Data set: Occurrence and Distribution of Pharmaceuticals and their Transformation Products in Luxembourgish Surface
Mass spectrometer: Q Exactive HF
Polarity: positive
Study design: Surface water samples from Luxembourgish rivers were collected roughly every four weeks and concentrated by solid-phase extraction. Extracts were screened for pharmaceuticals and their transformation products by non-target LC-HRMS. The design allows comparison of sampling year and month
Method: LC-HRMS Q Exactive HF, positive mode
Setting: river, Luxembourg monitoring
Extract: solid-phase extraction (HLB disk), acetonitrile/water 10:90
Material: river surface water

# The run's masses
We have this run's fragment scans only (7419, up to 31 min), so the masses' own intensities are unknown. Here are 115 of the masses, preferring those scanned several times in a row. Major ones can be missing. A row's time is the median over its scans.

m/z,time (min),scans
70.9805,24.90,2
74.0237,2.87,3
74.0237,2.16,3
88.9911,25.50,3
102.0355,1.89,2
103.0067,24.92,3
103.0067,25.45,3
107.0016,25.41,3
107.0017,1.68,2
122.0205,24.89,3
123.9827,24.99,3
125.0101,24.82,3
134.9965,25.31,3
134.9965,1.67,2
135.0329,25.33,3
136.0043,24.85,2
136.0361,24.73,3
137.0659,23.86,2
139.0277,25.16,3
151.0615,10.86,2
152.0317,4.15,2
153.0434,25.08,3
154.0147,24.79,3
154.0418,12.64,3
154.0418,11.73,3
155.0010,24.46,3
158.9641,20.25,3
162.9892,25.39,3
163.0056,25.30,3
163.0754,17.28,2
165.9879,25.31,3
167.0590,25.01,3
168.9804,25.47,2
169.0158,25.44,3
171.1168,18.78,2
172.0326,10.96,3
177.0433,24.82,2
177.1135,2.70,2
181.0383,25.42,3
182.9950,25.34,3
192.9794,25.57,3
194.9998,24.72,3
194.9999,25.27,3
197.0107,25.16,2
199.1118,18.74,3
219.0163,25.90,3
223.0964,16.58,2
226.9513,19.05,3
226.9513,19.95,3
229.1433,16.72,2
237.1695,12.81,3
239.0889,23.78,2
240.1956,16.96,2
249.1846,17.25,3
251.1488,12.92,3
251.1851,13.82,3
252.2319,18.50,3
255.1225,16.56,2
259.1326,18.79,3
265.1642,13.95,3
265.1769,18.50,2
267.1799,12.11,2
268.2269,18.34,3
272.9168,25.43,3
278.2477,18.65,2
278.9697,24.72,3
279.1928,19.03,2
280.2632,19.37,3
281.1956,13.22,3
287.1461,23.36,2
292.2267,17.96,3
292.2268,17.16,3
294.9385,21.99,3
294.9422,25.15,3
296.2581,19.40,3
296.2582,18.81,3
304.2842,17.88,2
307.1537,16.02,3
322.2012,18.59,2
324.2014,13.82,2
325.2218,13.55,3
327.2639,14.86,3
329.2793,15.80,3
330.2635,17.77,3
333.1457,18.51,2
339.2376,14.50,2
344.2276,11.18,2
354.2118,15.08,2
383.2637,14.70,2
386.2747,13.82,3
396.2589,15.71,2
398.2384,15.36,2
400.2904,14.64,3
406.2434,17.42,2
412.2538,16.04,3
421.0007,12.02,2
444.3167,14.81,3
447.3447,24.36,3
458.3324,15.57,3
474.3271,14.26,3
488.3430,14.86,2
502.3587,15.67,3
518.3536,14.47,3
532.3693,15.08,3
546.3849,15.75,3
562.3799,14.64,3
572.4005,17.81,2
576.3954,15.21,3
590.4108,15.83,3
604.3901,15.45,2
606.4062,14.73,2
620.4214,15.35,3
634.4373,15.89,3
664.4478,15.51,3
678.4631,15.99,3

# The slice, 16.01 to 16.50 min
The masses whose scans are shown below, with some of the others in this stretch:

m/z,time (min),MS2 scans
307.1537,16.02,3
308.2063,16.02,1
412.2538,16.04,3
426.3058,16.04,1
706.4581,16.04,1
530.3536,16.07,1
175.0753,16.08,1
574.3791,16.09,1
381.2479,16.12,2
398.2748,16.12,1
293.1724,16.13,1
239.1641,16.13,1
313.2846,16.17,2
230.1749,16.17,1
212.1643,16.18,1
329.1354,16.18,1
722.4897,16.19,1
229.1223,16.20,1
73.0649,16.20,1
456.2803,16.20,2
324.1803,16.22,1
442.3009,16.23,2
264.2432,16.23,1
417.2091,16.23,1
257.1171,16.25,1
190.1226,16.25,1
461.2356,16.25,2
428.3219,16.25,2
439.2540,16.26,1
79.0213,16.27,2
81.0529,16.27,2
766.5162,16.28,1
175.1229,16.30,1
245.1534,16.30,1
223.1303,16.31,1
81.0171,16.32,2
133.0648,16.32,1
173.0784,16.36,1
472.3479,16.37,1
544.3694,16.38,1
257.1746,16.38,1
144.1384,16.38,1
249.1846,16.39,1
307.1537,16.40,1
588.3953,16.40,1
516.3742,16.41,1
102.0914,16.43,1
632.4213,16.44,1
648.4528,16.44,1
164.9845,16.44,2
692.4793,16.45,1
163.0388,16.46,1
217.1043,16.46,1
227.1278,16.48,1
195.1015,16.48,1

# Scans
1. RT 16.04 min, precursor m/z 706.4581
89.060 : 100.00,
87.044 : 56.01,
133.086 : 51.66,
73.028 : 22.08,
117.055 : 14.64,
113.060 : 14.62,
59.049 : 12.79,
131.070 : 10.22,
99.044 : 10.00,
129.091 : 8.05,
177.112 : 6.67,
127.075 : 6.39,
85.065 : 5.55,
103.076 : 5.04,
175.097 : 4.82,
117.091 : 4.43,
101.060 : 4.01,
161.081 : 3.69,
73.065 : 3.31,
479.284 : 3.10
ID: Tentative composition C32H68NO15+.
Peak assignments: 177.112 = C8H17O4+; 175.097 = C8H15O4+; 133.086 = C6H13O3+; 131.070 = C6H11O3+; 129.091 = C7H13O2+; 127.075 = C7H11O2+; 117.091 = C6H13O2+; 117.055 = C5H9O3+; 113.060 = C6H9O2+; 103.076 = C5H11O2+; 101.060 = C5H9O2+; 99.044 = C5H7O2+; 89.060 = C4H9O2+; 87.044 = C4H7O2+; 85.065 = C5H9O+; 73.028 = C3H5O2+; 59.049 = C3H7O+

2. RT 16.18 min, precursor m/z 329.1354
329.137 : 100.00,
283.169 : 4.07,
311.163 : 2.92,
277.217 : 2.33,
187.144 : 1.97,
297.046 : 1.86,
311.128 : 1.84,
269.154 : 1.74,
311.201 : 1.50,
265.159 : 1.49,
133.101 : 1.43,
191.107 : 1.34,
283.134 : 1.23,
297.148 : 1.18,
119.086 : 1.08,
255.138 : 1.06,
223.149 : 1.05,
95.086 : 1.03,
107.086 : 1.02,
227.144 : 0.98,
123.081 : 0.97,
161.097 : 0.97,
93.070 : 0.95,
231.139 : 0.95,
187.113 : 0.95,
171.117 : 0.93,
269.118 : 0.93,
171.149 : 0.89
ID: By mass alone: 171.117 C13H15+, 133.101 C10H13+, 119.086 C9H11+, 107.086 C8H11+, 95.086 C7H11+, 93.070 C7H9+.

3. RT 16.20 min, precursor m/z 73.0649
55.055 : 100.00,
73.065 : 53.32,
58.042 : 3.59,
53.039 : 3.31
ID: Ion C4H9O+, likely [M+H]+ of C4H8O; structure open. Class: Organooxygen compounds.
Peak assignments: 73.065 = precursor; 55.055 = C4H7+ (loss of H2O)
Structure candidates for C4H8O [M+H]+, most likely first: 0.47 Butanone, CCC(C)=O; 0.11 2-methylpropanal, CC(C)C=O; 0.42 other

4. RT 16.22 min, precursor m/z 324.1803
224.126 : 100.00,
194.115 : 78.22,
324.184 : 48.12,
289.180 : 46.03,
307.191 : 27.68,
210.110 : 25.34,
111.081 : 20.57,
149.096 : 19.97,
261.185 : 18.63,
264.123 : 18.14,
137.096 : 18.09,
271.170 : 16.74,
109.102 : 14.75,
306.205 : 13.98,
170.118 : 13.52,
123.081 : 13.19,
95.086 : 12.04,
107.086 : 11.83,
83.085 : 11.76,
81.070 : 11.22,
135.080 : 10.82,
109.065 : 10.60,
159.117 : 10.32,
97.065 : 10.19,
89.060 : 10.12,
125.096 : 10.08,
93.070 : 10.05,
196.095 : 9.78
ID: Tentative composition C17H26NO5+. A better scan would help confirm this.
Peak assignments: 324.184 = precursor; 264.123 = C14H18NO4+ (loss of C3H8O); 170.118 = C9H16NO2+; 159.117 = C12H15+; 149.096 = C10H13O+; 137.096 = C9H13O+; 135.080 = C9H11O+; 125.096 = C8H13O+; 123.081 = C8H11O+; 111.081 = C7H11O+; 109.102 = C8H13+; 109.065 = C7H9O+; 107.086 = C8H11+; 97.065 = C6H9O+; 95.086 = C7H11+; 93.070 = C7H9+; 83.085 = C6H11+; 81.070 = C6H9+

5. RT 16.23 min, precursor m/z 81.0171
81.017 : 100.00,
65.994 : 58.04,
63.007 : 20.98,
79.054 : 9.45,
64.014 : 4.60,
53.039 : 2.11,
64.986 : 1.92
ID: Mass differences fit H2O to 63.007.

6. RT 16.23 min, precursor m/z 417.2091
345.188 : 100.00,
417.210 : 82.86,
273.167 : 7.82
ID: Ion C18H34NaO9+, likely [M+Na]+ of C18H34O9; structure open.
Peak assignments: 417.210 = precursor; 345.188 = C15H30NaO7+ (loss of C3H4O2); 273.167 = C12H26NaO5+
Structure candidates for C18H34O9 [M+Na]+, most likely first: 0.18 C=CCOCCOCCOCCOCCOCCOCCOCCC(=O)O; 0.82 other

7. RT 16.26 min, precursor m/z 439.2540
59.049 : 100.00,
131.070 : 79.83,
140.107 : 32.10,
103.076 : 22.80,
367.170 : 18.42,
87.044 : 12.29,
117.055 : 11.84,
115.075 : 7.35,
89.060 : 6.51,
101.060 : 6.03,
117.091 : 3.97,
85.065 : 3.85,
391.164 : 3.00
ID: Ion C20H39O10+, likely [M+H]+ of C20H38O10; structure open. This ion alone may not settle the call.
Peak assignments: 131.070 = C6H11O3+; 117.055 = C5H9O3+; 115.075 = C6H11O2+; 103.076 = C5H11O2+; 101.060 = C5H9O2+; 89.060 = C4H9O2+; 87.044 = C4H7O2+; 59.049 = C3H7O+

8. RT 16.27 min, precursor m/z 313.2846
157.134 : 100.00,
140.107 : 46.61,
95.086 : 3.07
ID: Tentative composition C18H37N2O2+.
Peak assignments: 157.134 = C8H17N2O+; 140.107 = C8H14NO+

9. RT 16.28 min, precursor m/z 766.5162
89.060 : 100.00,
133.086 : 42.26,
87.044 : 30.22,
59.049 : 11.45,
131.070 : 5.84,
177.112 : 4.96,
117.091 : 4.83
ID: Ion C35H76NO16+, likely [M+NH4]+ of C35H72O16; structure open. Class: Organooxygen compounds.
Peak assignments: 177.112 = C8H17O4+; 133.086 = C6H13O3+; 131.070 = C6H11O3+; 117.091 = C6H13O2+; 89.060 = C4H9O2+; 87.044 = C4H7O2+; 59.049 = C3H7O+

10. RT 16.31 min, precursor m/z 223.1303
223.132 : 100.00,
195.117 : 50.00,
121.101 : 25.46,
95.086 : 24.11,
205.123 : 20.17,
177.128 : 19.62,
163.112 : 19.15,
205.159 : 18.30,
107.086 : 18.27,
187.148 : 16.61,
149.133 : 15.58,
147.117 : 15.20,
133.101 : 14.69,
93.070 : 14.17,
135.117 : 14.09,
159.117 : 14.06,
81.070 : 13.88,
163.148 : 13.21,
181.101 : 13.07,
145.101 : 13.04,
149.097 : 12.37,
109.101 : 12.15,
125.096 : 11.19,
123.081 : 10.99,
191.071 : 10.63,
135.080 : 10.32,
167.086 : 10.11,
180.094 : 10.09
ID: By mass alone: 109.101 C8H13+, 95.086 C7H11+, 81.070 C6H9+.

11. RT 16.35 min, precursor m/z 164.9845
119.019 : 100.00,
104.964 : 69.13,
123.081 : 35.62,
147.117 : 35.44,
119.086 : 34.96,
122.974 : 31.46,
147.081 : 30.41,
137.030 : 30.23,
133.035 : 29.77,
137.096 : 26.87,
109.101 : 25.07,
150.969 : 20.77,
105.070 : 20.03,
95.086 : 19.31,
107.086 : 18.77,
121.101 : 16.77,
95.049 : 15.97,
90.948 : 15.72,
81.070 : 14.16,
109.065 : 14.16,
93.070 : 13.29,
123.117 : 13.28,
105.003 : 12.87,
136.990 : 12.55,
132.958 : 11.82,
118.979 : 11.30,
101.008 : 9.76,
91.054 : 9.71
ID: Mass differences fit CO to 136.990, CH4O to 132.958, C2H2O to 122.974, C2H4O2 to 104.964.

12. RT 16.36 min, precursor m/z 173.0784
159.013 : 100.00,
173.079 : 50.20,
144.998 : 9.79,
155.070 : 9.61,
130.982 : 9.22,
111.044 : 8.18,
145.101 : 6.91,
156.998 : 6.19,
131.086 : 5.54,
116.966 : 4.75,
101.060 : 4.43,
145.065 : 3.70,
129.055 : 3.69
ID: Tentative composition C6H14NaO4+. This ion alone may not settle the call.

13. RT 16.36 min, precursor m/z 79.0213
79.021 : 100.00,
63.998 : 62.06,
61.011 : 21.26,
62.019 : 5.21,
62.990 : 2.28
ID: Dimethyl sulfoxide, C[S+](C)[O-]; C2H6OS, [M+H]+. No standard was run.
Peak assignments: 79.021 = precursor; 61.011 = C2H5S+ (loss of H2O)
Structure candidates for C2H6OS [M+H]+, most likely first: 0.90 Dimethyl sulfoxide, C[S+](C)[O-]; 0.10 other

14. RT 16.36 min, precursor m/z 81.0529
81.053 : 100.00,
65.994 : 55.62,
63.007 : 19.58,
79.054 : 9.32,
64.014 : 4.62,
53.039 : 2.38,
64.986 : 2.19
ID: Tentative composition C5H6N+. The selected precursor is its M+1 isotope peak.

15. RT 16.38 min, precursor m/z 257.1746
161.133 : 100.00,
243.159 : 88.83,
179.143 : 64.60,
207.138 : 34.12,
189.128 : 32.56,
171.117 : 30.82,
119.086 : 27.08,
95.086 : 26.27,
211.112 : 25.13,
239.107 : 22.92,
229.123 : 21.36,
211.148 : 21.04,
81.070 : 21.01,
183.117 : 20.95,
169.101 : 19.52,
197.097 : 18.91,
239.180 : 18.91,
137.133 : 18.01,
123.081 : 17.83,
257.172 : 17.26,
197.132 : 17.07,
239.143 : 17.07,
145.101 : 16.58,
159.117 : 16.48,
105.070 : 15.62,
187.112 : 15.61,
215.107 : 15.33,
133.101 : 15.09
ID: A weak lead: FA 13:2;O2 methyl ester, C14H24O4, [M+H]+.
Peak assignments: 257.172 = precursor; 243.159 = C13H23O4+ (loss of CH2); 207.138 = C13H19O2+; 189.128 = C13H17O+; 187.112 = C13H15O+; 179.143 = C12H19O+ (loss of C2H6O3); 171.117 = C13H15+; 169.101 = C13H13+; 161.133 = C12H17+; 159.117 = C12H15+; 145.101 = C11H13+; 137.133 = C10H17+; 133.101 = C10H13+; 123.081 = C8H11O+; 119.086 = C9H11+; 105.070 = C8H9+; 95.086 = C7H11+; 81.070 = C6H9+

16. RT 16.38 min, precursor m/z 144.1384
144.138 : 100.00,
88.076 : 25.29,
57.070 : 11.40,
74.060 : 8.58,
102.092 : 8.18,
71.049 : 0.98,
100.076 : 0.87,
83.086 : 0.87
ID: Ion C8H18NO+, likely [M+H]+ of C8H17NO; structure open. A better scan would help confirm this.
Peak assignments: 144.138 = precursor; 102.092 = C5H12NO+ (loss of C3H6); 88.076 = C4H10NO+ (loss of C4H8); 74.060 = C3H8NO+ (loss of C5H10); 57.070 = C4H9+ (loss of C4H9NO)
Structure candidates for C8H17NO [M+H]+, most likely first: 0.39 Octanamide, CCCCCCCC(N)=O; 0.61 other

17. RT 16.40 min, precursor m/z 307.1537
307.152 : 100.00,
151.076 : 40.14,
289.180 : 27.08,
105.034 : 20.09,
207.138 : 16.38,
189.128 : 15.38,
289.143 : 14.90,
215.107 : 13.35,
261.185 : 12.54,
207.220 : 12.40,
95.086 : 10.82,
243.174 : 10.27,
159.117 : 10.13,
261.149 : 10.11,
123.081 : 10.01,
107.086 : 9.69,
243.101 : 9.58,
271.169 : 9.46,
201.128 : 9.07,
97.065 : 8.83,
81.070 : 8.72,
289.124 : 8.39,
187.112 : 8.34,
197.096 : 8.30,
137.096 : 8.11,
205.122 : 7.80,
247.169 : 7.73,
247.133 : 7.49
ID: Mass differences fit H2O to 289.143, CH2O2 to 261.149, C2H4O2 to 247.133. By mass alone: 159.117 C12H15+, 107.086 C8H11+, 95.086 C7H11+, 81.070 C6H9+.

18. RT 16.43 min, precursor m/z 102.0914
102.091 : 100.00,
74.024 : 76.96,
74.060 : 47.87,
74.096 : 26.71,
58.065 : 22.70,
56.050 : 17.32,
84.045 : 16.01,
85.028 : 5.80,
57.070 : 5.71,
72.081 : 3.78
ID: Composition C5H12NO+; not identified further.
Peak assignments: 102.091 = precursor; 74.096 = C4H12N+ (loss of CO); 74.060 = C3H8NO+ (loss of C2H4); 72.081 = C4H10N+ (loss of CH2O); 58.065 = C3H8N+ (loss of C2H4O); 57.070 = C4H9+ (loss of CH3NO); 56.050 = C3H6N+ (loss of C2H6O)

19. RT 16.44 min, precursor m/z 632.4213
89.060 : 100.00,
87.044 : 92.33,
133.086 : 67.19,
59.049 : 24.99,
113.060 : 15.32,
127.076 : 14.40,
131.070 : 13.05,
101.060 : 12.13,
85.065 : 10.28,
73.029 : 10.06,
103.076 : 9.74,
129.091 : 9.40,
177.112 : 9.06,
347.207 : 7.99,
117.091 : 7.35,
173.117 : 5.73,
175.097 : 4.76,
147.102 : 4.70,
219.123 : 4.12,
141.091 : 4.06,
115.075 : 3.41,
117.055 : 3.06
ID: Ion C29H62NO13+, likely [M+NH4]+ of C29H58O13; structure open.
Peak assignments: 347.207 = C17H31O7+; 219.123 = C10H19O5+; 177.112 = C8H17O4+; 175.097 = C8H15O4+; 173.117 = C9H17O3+; 147.102 = C7H15O3+; 141.091 = C8H13O2+; 133.086 = C6H13O3+; 131.070 = C6H11O3+; 129.091 = C7H13O2+; 127.076 = C7H11O2+; 117.091 = C6H13O2+; 113.060 = C6H9O2+; 103.076 = C5H11O2+; 101.060 = C5H9O2+; 89.060 = C4H9O2+; 87.044 = C4H7O2+; 85.065 = C5H9O+; 73.029 = C3H5O2+; 59.049 = C3H7O+
Structure candidates for C29H58O13 [M+NH4]+, most likely first: 0.23 C=CCOCCOCCOCCOCCOCCOCCOCCOCCOCCOCCOCCOCCOCC; 0.77 other

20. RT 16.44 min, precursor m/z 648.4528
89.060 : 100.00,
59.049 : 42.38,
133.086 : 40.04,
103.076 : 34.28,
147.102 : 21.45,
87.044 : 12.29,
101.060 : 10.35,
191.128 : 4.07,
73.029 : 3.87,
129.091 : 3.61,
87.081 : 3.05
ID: Ion C30H66NO13+, likely [M+NH4]+ of C30H62O13; structure open. Class: Organooxygen compounds.
Peak assignments: 191.128 = C9H19O4+; 147.102 = C7H15O3+; 133.086 = C6H13O3+; 103.076 = C5H11O2+; 101.060 = C5H9O2+; 89.060 = C4H9O2+; 87.044 = C4H7O2+; 59.049 = C3H7O+

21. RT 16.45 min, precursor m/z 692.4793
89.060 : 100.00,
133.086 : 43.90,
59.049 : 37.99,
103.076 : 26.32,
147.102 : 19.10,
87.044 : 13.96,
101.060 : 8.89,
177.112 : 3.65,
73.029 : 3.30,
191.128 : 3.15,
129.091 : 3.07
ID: Tentative composition C32H70NO14+. Class: Organooxygen compounds.
Peak assignments: 147.102 = C7H15O3+; 133.086 = C6H13O3+; 103.076 = C5H11O2+; 101.060 = C5H9O2+; 89.060 = C4H9O2+; 87.044 = C4H7O2+; 59.049 = C3H7O+
Structure candidates for C32H66O14 [M+NH4]+, most likely first: 0.10 CC(CO)OCC(C)OCC(C)OCC(C)OCC(C)OCC(C)OCCOCCOCCOCCOCCOCCOCCO (in silico); 0.90 other

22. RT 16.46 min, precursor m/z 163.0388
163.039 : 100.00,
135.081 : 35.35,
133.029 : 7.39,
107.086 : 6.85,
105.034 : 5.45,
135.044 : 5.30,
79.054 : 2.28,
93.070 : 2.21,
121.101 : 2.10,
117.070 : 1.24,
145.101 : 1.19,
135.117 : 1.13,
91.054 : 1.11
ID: Composition C9H7O3+; not identified further.

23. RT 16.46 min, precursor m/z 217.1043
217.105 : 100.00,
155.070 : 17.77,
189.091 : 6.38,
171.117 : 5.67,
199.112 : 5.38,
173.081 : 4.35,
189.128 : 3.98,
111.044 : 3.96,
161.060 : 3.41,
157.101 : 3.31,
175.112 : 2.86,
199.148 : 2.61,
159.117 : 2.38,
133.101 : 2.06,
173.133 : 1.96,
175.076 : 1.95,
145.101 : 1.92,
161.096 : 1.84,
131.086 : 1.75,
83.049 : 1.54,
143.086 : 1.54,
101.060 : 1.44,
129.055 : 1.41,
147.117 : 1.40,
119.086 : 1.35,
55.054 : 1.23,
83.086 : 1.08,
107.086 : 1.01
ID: By mass alone: 171.117 C13H15+, 159.117 C12H15+, 157.101 C12H13+, 145.101 C11H13+, 143.086 C11H11+, 133.101 C10H13+, 131.086 C10H11+, 119.086 C9H11+, 107.086 C8H11+, 55.054 C4H7+.

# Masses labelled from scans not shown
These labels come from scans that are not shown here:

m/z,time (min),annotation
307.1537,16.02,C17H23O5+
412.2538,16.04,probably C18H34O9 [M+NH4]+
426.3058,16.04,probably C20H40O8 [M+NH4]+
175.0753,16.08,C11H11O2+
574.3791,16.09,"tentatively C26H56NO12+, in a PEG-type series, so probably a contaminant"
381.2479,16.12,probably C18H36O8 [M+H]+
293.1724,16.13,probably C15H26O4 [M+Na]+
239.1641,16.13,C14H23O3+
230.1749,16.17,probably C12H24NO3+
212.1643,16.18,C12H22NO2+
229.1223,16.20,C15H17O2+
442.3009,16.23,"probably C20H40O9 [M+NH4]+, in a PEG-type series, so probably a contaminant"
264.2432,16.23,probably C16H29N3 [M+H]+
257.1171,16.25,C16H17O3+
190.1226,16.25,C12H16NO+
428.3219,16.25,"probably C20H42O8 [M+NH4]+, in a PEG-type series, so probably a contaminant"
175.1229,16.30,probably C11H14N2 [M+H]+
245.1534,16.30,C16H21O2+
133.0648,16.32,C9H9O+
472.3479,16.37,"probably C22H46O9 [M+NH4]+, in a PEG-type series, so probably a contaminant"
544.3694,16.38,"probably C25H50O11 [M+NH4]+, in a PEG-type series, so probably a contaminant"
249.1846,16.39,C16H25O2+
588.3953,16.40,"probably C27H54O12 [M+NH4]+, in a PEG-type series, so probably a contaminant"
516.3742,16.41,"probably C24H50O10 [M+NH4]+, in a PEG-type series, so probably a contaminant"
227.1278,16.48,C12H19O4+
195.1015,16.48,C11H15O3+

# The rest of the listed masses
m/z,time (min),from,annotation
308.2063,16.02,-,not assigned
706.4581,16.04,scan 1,"tentatively C32H68NO15+, in a PEG-type series, so probably a contaminant"
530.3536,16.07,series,"likely a PEG-type polymer or detergent, one of a series with steps of C2H4O"
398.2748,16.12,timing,probably [M+NH4]+ of the molecule that gives 381.2479 (C18H36O8)
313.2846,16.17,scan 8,tentatively C18H37N2O2+
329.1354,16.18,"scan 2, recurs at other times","not assigned (perhaps background, or a peak's tail)"
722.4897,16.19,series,"likely a PEG-type polymer or detergent, one of a series with steps of C2H4O"
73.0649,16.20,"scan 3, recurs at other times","probably C4H8O [M+H]+ (perhaps background, or a peak's tail)"
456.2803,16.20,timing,probably [M+NH4]+ of the molecule that gives 439.2540 (C20H38O10)
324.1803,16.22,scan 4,tentatively C17H26NO5+
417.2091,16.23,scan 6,probably C18H34O9 [M+Na]+
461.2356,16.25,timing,probably [M+Na]+ of the molecule that gives 439.2540 (C20H38O10)
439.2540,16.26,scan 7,probably C20H38O10 [M+H]+
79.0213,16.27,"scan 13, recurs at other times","Dimethyl sulfoxide, C2H6OS [M+H]+, usually a lab contaminant (perhaps background, or a peak's tail)"
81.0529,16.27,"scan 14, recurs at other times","perhaps an isotope peak of C5H6N+ (perhaps background, or a peak's tail)"
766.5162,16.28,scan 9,"probably C35H72O16 [M+NH4]+, in a PEG-type series, so probably a contaminant"
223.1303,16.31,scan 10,not assigned
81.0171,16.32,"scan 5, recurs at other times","not assigned (perhaps background, or a peak's tail)"
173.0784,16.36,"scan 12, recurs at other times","tentatively C6H14NaO4+ (perhaps background, or a peak's tail)"
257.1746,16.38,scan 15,"tentatively FA 13:2;O2 methyl ester, C14H24O4 [M+H]+"
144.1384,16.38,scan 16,probably C8H17NO [M+H]+
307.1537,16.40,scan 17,not assigned
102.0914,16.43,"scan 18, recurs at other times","C5H12NO+ (perhaps background, or a peak's tail)"
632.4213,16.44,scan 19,"probably C29H58O13 [M+NH4]+, in a PEG-type series, so probably a contaminant"
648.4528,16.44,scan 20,"probably C30H62O13 [M+NH4]+, in a PEG-type series, so probably a contaminant"
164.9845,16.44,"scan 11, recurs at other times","not assigned (perhaps background, or a peak's tail)"
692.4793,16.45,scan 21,"tentatively C32H70NO14+, in a PEG-type series, so probably a contaminant"
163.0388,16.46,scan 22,probably C9H7O3+
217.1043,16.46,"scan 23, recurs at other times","not assigned (perhaps background, or a peak's tail)"

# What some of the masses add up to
- At 16.12 min, 2 masses probably come from one molecule, C18H36O8: 381.2479 [M+H]+ and 398.2748 [M+NH4]+.
- At 16.26 min, 3 masses probably come from one molecule, C20H38O10: 439.2540 [M+H]+, 461.2356 [M+Na]+ and 456.2803 [M+NH4]+.